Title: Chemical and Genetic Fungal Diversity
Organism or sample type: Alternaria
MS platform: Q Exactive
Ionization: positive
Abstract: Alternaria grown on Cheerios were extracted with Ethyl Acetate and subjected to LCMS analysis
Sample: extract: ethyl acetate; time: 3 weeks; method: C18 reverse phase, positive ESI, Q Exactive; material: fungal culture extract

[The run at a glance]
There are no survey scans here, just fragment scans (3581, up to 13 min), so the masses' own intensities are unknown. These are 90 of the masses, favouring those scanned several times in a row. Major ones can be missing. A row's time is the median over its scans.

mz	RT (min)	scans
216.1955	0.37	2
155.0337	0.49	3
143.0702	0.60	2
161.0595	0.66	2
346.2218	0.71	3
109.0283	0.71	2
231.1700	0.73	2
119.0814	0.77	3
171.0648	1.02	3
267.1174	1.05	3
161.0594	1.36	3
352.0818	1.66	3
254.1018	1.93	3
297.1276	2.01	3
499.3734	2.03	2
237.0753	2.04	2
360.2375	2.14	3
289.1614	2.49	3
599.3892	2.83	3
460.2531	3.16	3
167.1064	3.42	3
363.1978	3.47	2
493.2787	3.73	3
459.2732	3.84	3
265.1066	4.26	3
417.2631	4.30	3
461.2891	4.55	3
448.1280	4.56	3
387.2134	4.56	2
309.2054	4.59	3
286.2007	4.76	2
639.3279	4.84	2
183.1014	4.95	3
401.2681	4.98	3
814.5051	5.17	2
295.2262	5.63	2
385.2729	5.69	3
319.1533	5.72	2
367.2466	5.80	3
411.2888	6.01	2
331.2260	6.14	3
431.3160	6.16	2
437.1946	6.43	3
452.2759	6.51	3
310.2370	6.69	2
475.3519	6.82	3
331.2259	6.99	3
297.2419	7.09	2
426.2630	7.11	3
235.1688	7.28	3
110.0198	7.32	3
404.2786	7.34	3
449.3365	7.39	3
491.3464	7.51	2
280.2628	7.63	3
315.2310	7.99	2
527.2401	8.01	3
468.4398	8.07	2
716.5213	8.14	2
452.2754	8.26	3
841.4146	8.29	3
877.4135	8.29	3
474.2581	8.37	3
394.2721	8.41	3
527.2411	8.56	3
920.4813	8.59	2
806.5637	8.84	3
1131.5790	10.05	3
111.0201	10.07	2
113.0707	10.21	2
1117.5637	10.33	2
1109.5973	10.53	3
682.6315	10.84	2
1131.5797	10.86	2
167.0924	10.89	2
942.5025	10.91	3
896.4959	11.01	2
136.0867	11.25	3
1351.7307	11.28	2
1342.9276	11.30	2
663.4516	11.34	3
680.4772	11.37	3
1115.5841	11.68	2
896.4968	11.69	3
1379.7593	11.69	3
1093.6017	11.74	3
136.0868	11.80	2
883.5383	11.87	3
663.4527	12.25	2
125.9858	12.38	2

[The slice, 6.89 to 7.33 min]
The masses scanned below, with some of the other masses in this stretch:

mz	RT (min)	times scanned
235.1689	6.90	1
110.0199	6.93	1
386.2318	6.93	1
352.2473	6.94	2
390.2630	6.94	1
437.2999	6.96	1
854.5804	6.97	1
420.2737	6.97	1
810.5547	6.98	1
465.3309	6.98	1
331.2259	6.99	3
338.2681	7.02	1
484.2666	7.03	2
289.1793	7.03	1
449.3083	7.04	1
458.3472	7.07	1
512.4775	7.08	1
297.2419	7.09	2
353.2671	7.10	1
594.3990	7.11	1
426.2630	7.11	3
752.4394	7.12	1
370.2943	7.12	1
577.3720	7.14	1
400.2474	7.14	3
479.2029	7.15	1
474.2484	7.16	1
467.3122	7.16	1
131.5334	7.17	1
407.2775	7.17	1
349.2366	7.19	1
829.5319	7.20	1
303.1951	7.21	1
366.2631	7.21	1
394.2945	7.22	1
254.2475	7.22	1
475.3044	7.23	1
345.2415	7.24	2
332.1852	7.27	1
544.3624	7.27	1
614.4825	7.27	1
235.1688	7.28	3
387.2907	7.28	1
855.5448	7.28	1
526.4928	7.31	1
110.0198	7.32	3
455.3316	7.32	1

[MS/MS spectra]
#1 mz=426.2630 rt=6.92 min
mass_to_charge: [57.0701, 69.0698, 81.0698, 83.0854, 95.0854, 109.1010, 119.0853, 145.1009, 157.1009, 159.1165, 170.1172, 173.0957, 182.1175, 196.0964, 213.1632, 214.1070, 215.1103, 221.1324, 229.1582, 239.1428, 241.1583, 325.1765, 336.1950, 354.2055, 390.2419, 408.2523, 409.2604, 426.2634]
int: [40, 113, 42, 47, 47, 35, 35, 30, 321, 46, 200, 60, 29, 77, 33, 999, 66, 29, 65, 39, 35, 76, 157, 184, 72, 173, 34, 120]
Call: Level 3: related to the [M+H]+ ion of a known compound, CCC(C)c1c(O)c(C(=O)C2C3C(C)CC(C)CC3C=CC2C2(C)OC2C)c(O)n1C, with -H4 (-4.0313 Da). Ion C26H36NO4+, neutral C26H35NO4. Most simply four fewer hydrogens (two more double bonds or rings), position undetermined. Treat the relationship as a lead only.
Annotated peaks:
  57.0701: C4H9+
  69.0698: C5H9+
  81.0698: C6H9+
  95.0854: C7H11+
  109.1010: C8H13+
  119.0853: C9H11+
  145.1009: C11H13+
  157.1009: C12H13+
  159.1165: C12H15+
  170.1172: C9H16NO2+
  182.1175: C10H16NO2+
  196.0964: C10H14NO3+
  213.1632: C16H21+
  214.1070: C10H16NO4+
  221.1324: C17H17+
  239.1428: C17H19O+ (loss of C9H17NO3)
  336.1950: C22H26NO2+ (loss of C4H10O2)
  354.2055: C22H28NO3+ (loss of C4H8O)
  390.2419: C26H32NO2+ (loss of 2 H2O)
  408.2523: C26H34NO3+ (loss of H2O)
  426.2634: C26H36NO4+ precursor

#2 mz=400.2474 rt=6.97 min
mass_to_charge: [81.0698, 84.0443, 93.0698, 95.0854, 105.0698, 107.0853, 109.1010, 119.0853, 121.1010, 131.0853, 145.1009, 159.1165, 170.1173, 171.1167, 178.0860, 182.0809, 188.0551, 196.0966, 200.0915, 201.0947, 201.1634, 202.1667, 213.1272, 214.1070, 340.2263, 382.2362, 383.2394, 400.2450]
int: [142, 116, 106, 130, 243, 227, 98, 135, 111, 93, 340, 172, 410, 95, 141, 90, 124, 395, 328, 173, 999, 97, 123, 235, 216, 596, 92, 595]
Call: C24H33NO4, [M+H]+: Altersetin or an isomer (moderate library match). CC=CC=CC1C=CC2CC(C)CCC2C1(C)C(O)=C1C(=O)C(C(C)O)N=C1O Alternative with the same formula: CC=CC=CC1C=CC2CC(C)CCC2C1(C)C(=O)c1c(O)[nH]c(C(C)O)c1O.
Annotated peaks:
  81.0698: C6H9+
  84.0443: C4H6NO+
  93.0698: C7H9+
  95.0854: C7H11+
  105.0698: C8H9+
  107.0853: C8H11+
  109.1010: C8H13+
  119.0853: C9H11+
  121.1010: C9H13+
  131.0853: C10H11+
  145.1009: C11H13+
  159.1165: C12H15+
  171.1167: C13H15+
  178.0860: C10H12NO2+
  182.0809: C9H12NO3+
  196.0966: C10H14NO3+
  201.1634: C15H21+ (loss of C9H13NO4)
  382.2362: C24H32NO3+ (loss of H2O)
  400.2450: C24H34NO4+ precursor

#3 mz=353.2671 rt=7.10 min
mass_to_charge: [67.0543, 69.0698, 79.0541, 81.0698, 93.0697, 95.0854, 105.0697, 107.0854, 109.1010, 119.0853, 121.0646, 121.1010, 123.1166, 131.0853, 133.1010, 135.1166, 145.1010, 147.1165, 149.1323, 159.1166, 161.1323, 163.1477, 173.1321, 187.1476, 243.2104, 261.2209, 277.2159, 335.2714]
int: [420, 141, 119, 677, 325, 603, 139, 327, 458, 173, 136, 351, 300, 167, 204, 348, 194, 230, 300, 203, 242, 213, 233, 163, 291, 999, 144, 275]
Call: Lipid MG 18:3 (C21H36O4, [M+H]+); chains and positions are not fixed.
Annotated peaks:
  67.0543: C5H7+
  69.0698: C5H9+
  79.0541: C6H7+
  81.0698: C6H9+
  93.0697: C7H9+
  95.0854: C7H11+
  105.0697: C8H9+
  107.0854: C8H11+
  109.1010: C8H13+
  119.0853: C9H11+
  121.0646: C8H9O+
  121.1010: C9H13+
  123.1166: C9H15+
  131.0853: C10H11+
  133.1010: C10H13+
  135.1166: C10H15+
  145.1010: C11H13+
  147.1165: C11H15+
  149.1323: C11H17+
  159.1166: C12H15+
  161.1323: C12H17+ (loss of C9H20O4)
  163.1477: C12H19+ (loss of C9H18O4)
  173.1321: C13H17+
  187.1476: C14H19+
  243.2104: C18H27+
  261.2209: C18H29O+ (loss of C3H8O3)
  277.2159: C18H29O2+ (loss of C3H8O2)

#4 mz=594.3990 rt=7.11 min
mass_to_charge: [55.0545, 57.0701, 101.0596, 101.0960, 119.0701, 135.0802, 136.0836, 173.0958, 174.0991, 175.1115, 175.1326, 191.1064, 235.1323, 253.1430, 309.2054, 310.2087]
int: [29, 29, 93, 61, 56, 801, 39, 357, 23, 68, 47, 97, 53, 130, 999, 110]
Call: Likely formula C33H52O8 ([M+NH4]+, ion C33H56NO8+). Likely class: Benzene and substituted derivatives.
Possible structures for C33H52O8 [M+NH4]+ (probability):
  CCCCOCCOCC(O)COc1ccc(C(C)(C)c2ccc(OCC(O)COCCOCCCC)cc2)cc1 (in silico) (0.21)
  not listed (0.79)
Annotated peaks:
  101.0596: C5H9O2+
  101.0960: C6H13O+
  119.0701: C5H11O3+
  135.0802: C9H11O+
  173.0958: C12H13O+
  175.1115: C12H15O+
  175.1326: C9H19O3+
  191.1064: C12H15O2+
  235.1323: C14H19O3+
  253.1430: C14H21O4+
  309.2054: C18H29O4+

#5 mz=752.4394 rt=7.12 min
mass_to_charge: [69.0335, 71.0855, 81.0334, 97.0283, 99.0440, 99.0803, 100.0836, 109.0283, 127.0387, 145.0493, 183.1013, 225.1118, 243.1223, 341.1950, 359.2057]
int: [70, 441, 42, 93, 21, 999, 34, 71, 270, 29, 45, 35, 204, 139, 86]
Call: Tentative composition C36H66NO15+.
Annotated peaks:
  69.0335: C4H5O+
  71.0855: C5H11+
  81.0334: C5H5O+
  97.0283: C5H5O2+
  99.0803: C6H11O+
  109.0283: C6H5O2+
  127.0387: C6H7O3+
  183.1013: C10H15O3+
  243.1223: C12H19O5+
  341.1950: C18H29O6+
  359.2057: C18H31O7+

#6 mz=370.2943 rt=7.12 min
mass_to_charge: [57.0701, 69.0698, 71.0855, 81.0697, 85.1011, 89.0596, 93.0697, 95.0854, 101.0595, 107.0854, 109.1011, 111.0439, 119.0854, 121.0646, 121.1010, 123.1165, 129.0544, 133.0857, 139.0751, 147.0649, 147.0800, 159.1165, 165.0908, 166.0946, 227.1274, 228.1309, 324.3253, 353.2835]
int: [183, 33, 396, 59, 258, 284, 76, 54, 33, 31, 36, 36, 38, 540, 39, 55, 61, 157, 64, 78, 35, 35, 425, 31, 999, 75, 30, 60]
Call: Appears at about the same time as scan 3, and together they fit one molecule, C21H36O4, as [M+H]+ there and [M+NH4]+ here. So this ion is probably C21H40NO4+.
Annotated peaks:
  57.0701: C4H9+
  71.0855: C5H11+
  81.0697: C6H9+
  85.1011: C6H13+
  93.0697: C7H9+
  95.0854: C7H11+
  121.0646: C8H9O+
  123.1165: C9H15+
  129.0544: C6H9O3+
  139.0751: C8H11O2+
  147.0649: C6H11O4+
  165.0908: C10H13O2+
  227.1274: C12H19O4+ (loss of C9H21N)

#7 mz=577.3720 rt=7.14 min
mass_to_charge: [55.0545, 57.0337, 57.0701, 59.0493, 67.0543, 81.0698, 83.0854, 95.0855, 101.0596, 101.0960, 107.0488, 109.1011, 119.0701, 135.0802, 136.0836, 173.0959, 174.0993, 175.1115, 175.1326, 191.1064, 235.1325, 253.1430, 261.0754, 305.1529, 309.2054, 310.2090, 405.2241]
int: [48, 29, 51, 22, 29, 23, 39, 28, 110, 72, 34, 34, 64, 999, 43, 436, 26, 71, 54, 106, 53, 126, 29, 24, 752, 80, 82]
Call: Elutes with scan 4, and together they fit one molecule, C33H52O8, as [M+NH4]+ there and [M+H]+ here. That would make the ion C33H53O8+.
Possible structures for C33H52O8 [M+H]+ (probability):
  CCCCOCCOCC(O)COc1ccc(C(C)(C)c2ccc(OCC(O)COCCOCCCC)cc2)cc1 (in silico) (0.17)
  not listed (0.83)
Annotated peaks:
  55.0545: C4H7+
  57.0701: C4H9+
  101.0596: C5H9O2+
  101.0960: C6H13O+
  119.0701: C5H11O3+
  135.0802: C9H11O+
  173.0959: C12H13O+
  175.1115: C12H15O+
  175.1326: C9H19O3+
  191.1064: C12H15O2+
  235.1325: C14H19O3+
  253.1430: C14H21O4+
  309.2054: C18H29O4+

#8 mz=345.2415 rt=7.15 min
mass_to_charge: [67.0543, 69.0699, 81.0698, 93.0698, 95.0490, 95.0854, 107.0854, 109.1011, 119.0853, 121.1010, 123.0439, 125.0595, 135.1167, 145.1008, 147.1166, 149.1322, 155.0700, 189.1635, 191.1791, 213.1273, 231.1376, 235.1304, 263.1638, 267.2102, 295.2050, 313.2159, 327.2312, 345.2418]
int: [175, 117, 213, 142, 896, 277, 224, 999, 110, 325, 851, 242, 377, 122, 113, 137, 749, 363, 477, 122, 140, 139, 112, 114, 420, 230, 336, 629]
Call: The ion is C22H33O3+. Likely class: Prenol lipids.
Annotated peaks:
  67.0543: C5H7+
  69.0699: C5H9+
  81.0698: C6H9+
  93.0698: C7H9+
  95.0490: C6H7O+
  95.0854: C7H11+
  107.0854: C8H11+
  109.1011: C8H13+
  119.0853: C9H11+
  121.1010: C9H13+
  123.0439: C7H7O2+
  125.0595: C7H9O2+
  135.1167: C10H15+
  145.1008: C11H13+
  147.1166: C11H15+ (loss of C11H18O3)
  149.1322: C11H17+ (loss of C11H16O3)
  155.0700: C8H11O3+ (loss of C14H22)
  189.1635: C14H21+ (loss of C8H12O3)
  191.1791: C14H23+ (loss of C8H10O3)
  213.1273: C15H17O+ (loss of C7H16O2)
  231.1376: C15H19O2+ (loss of C7H14O)
  263.1638: C16H23O3+ (loss of C6H10)
  267.2102: C20H27+ (loss of C2H6O3)
  295.2050: C21H27O+
  313.2159: C21H29O2+ (loss of CH4O)
  327.2312: C22H31O2+ (loss of H2O)
  345.2418: C22H33O3+ precursor

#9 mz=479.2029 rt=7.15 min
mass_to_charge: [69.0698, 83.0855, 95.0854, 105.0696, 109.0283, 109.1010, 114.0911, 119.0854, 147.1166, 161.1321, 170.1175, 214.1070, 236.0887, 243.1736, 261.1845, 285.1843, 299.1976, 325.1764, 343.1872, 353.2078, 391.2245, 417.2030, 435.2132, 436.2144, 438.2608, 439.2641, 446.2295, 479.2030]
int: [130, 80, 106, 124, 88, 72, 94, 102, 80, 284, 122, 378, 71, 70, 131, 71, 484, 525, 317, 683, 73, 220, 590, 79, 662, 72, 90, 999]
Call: Likely formula C26H32O7 ([M+Na]+, ion C26H32NaO7+).
Annotated peaks:
  69.0698: C5H9+
  83.0855: C6H11+
  95.0854: C7H11+
  105.0696: C8H9+
  109.0283: C6H5O2+
  109.1010: C8H13+
  119.0854: C9H11+
  147.1166: C11H15+
  161.1321: C12H17+
  243.1736: C17H23O+
  261.1845: C17H25O2+
  285.1843: C19H25O2+ (loss of C7H7NaO5)
  299.1976: C18H28NaO2+ (loss of C8H4O5)
  325.1764: C19H26NaO3+ (loss of C7H6O4)
  343.1872: C19H28NaO4+ (loss of C7H4O3)
  391.2245: C24H32NaO3+ (loss of C2O4)
  417.2030: C25H30NaO4+ (loss of CH2O3)
  435.2132: C25H32NaO5+ (loss of CO2)
  479.2030: C26H32NaO7+ precursor

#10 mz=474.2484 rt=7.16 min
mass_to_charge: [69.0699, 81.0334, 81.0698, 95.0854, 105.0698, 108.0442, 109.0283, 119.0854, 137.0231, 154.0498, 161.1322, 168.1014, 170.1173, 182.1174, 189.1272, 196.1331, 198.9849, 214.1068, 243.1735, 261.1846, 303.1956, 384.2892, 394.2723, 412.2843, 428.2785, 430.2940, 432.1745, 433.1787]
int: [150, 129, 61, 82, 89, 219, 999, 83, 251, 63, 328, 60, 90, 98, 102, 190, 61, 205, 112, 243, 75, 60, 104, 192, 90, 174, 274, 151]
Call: Elutes with scan 9, and the two masses fit one molecule, C26H32O7, as [M+Na]+ there and [M+NH4]+ here. The ion is then C26H36NO7+.
Annotated peaks:
  69.0699: C5H9+
  81.0334: C5H5O+
  81.0698: C6H9+
  95.0854: C7H11+
  105.0698: C8H9+
  109.0283: C6H5O2+
  119.0854: C9H11+
  137.0231: C7H5O3+
  154.0498: C7H8NO3+
  161.1322: C12H17+
  168.1014: C9H14NO2+
  170.1173: C9H16NO2+
  182.1174: C10H16NO2+
  189.1272: C13H17O+
  196.1331: C11H18NO2+
  214.1068: C10H16NO4+
  243.1735: C17H23O+
  261.1846: C17H25O2+
  303.1956: C19H27O3+ (loss of C7H9NO4)

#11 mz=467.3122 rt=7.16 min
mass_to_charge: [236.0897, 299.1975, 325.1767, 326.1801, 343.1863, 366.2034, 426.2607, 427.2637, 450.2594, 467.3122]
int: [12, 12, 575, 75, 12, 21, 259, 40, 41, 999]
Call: Tentative composition C28H44NaO4+.
Annotated peaks:
  325.1767: C19H26NaO3+ (loss of C9H18O)
  467.3122: C28H44NaO4+ precursor

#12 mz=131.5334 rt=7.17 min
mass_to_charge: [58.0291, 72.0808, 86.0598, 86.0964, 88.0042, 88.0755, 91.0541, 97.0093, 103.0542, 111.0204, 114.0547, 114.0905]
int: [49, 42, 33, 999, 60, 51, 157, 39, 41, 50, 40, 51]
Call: Formula: undetermined. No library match.

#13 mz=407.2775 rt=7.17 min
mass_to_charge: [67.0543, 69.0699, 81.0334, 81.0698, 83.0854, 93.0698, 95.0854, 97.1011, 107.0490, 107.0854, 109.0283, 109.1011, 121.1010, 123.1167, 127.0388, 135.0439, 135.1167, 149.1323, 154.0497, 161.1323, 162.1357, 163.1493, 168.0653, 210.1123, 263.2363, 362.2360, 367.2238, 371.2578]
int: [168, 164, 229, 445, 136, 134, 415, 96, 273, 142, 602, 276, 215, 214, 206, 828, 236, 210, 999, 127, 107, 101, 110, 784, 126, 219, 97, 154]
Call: By mass alone: 168.0653 C8H10NO3+, 161.1323 C12H17+, 154.0497 C7H8NO3+, 149.1323 C11H17+, 135.1167 C10H15+, 127.0388 C6H7O3+, 123.1167 C9H15+, 121.1010 C9H13+, 109.1011 C8H13+, 109.0283 C6H5O2+, 107.0854 C8H11+, 107.0490 C7H7O+, 97.1011 C7H13+, 95.0854 C7H11+, 93.0698 C7H9+, 83.0854 C6H11+, 81.0698 C6H9+, 81.0334 C5H5O+, 69.0699 C5H9+, 67.0543 C5H7+. Formula: undetermined. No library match.

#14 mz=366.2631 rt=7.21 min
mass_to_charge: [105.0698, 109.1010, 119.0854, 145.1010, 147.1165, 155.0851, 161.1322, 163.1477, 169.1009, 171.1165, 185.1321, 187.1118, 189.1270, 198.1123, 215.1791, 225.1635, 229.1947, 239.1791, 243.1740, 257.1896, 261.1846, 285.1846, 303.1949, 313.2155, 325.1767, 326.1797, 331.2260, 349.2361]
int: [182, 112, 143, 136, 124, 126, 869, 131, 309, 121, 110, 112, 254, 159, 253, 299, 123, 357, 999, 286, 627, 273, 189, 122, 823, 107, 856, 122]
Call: Tentative composition C21H36NO4+. Another ion of the same compound would help confirm this.
Annotated peaks:
  105.0698: C8H9+
  109.1010: C8H13+
  119.0854: C9H11+
  145.1010: C11H13+
  147.1165: C11H15+
  155.0851: C12H11+
  161.1322: C12H17+
  163.1477: C12H19+
  169.1009: C13H13+
  171.1165: C13H15+
  185.1321: C14H17+
  187.1118: C13H15O+
  189.1270: C13H17O+ (loss of C8H19NO3)
  198.1123: C10H16NO3+ (loss of C11H20O)
  215.1791: C16H23+ (loss of C5H13NO4)
  229.1947: C17H25+ (loss of C4H11NO4)
  239.1791: C18H23+
  257.1896: C18H25O+
  261.1846: C17H25O2+ (loss of C4H11NO2)
  285.1846: C19H25O2+
  303.1949: C19H27O3+
  313.2155: C21H29O2+ (loss of 2 H2O + NH3)
  331.2260: C21H31O3+ (loss of H2O + NH3)
  349.2361: C21H33O4+ (loss of NH3)

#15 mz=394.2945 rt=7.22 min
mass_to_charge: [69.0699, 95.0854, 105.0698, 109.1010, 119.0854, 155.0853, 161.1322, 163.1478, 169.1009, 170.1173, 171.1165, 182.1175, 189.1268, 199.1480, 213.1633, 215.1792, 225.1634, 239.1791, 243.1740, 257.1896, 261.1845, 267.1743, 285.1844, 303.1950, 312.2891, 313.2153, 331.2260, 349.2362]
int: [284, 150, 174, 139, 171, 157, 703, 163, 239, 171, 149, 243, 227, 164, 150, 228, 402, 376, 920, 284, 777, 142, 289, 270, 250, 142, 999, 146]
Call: The ion is C23H40NO4+. A better scan would help confirm this.
Annotated peaks:
  69.0699: C5H9+
  95.0854: C7H11+
  105.0698: C8H9+
  109.1010: C8H13+
  119.0854: C9H11+
  155.0853: C12H11+
  161.1322: C12H17+
  163.1478: C12H19+
  169.1009: C13H13+
  170.1173: C9H16NO2+
  171.1165: C13H15+
  182.1175: C10H16NO2+
  189.1268: C13H17O+
  199.1480: C15H19+
  213.1633: C16H21+
  215.1792: C16H23+ (loss of C7H17NO4)
  261.1845: C17H25O2+ (loss of C6H15NO2)
  312.2891: C19H38NO2+ (loss of C4H2O2)
  313.2153: C21H29O2+
  331.2260: C21H31O3+
  349.2362: C21H33O4+ (loss of C2H7N)

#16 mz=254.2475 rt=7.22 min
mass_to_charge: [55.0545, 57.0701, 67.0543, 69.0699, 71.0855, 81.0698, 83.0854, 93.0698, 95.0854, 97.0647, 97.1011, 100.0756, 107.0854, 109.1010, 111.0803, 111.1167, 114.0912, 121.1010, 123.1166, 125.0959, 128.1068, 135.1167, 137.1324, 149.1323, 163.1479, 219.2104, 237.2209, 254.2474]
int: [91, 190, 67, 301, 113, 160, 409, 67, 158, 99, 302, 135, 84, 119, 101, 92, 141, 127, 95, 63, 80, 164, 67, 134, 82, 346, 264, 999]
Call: Likely formula C16H31NO ([M+H]+, ion C16H32NO+).
Annotated peaks:
  55.0545: C4H7+ (loss of C12H25NO)
  57.0701: C4H9+ (loss of C12H23NO)
  67.0543: C5H7+ (loss of C11H25NO)
  69.0699: C5H9+ (loss of C11H23NO)
  71.0855: C5H11+ (loss of C11H21NO)
  81.0698: C6H9+ (loss of C10H23NO)
  83.0854: C6H11+ (loss of C10H21NO)
  93.0698: C7H9+
  95.0854: C7H11+ (loss of C9H21NO)
  97.0647: C6H9O+ (loss of C10H23N)
  97.1011: C7H13+ (loss of C9H19NO)
  100.0756: C5H10NO+ (loss of C11H22)
  107.0854: C8H11+
  109.1010: C8H13+ (loss of C8H19NO)
  111.0803: C7H11O+ (loss of C9H21N)
  111.1167: C8H15+ (loss of C8H17NO)
  114.0912: C6H12NO+ (loss of C10H20)
  121.1010: C9H13+
  123.1166: C9H15+ (loss of C7H17NO)
  125.0959: C8H13O+ (loss of C8H19N)
  128.1068: C7H14NO+ (loss of C9H18)
  135.1167: C10H15+
  137.1324: C10H17+ (loss of C6H15NO)
  219.2104: C16H27+ (loss of H2O + NH3)
  237.2209: C16H29O+ (loss of NH3)
  254.2474: C16H32NO+ precursor

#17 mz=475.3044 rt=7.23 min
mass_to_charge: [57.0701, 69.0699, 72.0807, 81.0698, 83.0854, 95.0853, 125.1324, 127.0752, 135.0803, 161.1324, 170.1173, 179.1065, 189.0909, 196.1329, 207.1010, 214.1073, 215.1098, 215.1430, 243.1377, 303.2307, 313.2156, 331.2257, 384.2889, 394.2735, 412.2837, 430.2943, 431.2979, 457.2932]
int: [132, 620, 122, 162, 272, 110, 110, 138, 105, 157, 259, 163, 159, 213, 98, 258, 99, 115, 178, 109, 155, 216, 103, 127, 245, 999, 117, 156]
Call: Likely formula C28H42O6 ([M+H]+, ion C28H43O6+).
Annotated peaks:
  57.0701: C4H9+
  69.0699: C5H9+
  81.0698: C6H9+
  83.0854: C6H11+
  95.0853: C7H11+
  125.1324: C9H17+
  127.0752: C7H11O2+
  135.0803: C9H11O+
  161.1324: C12H17+
  179.1065: C11H15O2+
  189.0909: C12H13O2+
  207.1010: C12H15O3+
  215.1430: C15H19O+
  243.1377: C16H19O2+
  303.2307: C20H31O2+ (loss of C8H12O4)
  313.2156: C21H29O2+ (loss of C7H14O4)
  331.2257: C21H31O3+ (loss of C7H12O3)
  457.2932: C28H41O5+ (loss of H2O)

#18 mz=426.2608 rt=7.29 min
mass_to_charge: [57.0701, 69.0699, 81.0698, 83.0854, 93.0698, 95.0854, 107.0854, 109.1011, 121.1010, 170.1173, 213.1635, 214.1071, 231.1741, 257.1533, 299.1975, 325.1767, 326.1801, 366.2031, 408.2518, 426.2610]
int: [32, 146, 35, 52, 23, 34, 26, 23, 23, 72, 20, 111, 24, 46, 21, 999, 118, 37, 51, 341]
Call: Formula candidates: C19H41NO7P+ 0.77. Top candidate: [M+H]+ of C19H40NO7P. Under C19H41NO7P+: assigned ions: 408.2518 C19H39NO6P+, 325.1767 C14H30O6P+, 214.1071 C10H16NO4+, 170.1173 C9H16NO2+, 83.0854 C6H11+, 69.0699 C5H9+. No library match.

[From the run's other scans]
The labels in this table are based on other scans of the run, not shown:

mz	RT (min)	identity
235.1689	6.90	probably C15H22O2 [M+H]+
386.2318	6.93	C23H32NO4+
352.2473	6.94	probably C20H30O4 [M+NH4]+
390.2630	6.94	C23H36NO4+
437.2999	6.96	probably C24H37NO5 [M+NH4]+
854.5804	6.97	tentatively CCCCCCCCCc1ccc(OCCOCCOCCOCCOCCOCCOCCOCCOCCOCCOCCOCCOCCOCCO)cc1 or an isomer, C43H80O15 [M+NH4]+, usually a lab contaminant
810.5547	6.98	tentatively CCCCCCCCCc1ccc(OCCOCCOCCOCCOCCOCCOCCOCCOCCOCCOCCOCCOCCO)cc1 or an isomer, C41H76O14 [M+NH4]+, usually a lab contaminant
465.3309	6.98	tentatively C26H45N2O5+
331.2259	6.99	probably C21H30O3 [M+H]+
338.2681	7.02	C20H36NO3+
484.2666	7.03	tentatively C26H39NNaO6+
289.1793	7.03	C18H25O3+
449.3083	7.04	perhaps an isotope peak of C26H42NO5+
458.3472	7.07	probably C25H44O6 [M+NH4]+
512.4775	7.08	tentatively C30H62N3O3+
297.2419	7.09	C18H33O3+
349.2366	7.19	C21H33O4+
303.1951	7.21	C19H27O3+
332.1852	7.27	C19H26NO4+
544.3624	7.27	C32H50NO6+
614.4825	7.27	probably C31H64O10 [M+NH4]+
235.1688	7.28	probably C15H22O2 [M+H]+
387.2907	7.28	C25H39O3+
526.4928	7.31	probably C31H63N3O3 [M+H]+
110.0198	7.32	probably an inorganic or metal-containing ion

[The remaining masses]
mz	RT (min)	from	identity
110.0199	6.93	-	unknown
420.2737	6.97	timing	probably [M+H]+ of the molecule that gives 437.2999 (C24H37NO5)
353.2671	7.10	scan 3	MG 18:3, C21H36O4 [M+H]+
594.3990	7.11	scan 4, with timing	probably [M+NH4]+ of the molecule that gives 577.3720 (C33H52O8)
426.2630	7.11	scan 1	probably C26H35NO4 [M+H]+
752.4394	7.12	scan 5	tentatively C36H66NO15+
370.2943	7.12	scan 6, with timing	probably [M+NH4]+ of the molecule that gives 353.2671 (MG 18:3)
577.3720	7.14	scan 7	probably C33H52O8 [M+H]+
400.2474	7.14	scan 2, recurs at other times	tentatively Altersetin or an isomer, C24H33NO4 [M+H]+ (perhaps background, or a peak's tail)
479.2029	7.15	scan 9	probably C26H32O7 [M+Na]+
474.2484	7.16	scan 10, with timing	probably [M+NH4]+ of the molecule that gives 479.2029 (C26H32O7)
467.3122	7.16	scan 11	tentatively C28H44NaO4+
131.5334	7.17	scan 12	unknown
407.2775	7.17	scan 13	unknown
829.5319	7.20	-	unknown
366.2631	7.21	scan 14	tentatively C21H36NO4+
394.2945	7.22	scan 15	probably C23H40NO4+
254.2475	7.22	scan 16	probably C16H31NO [M+H]+
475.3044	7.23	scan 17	probably C28H42O6 [M+H]+
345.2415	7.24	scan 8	C22H33O3+
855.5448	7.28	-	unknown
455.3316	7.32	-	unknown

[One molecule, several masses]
- At 6.96 min, 2 masses probably come from one molecule, C24H37NO5: 437.2999 [M+NH4]+ and 420.2737 [M+H]+.
- At 7.10 min, 2 masses probably come from one molecule, MG 18:3 (C21H36O4): 353.2671 [M+H]+ and 370.2943 [M+NH4]+.
- At 7.14 min, 2 masses probably come from one molecule, C33H52O8: 577.3720 [M+H]+ and 594.3990 [M+NH4]+.
- At 7.15 min, 2 masses probably come from one molecule, C26H32O7: 479.2029 [M+Na]+ and 474.2484 [M+NH4]+.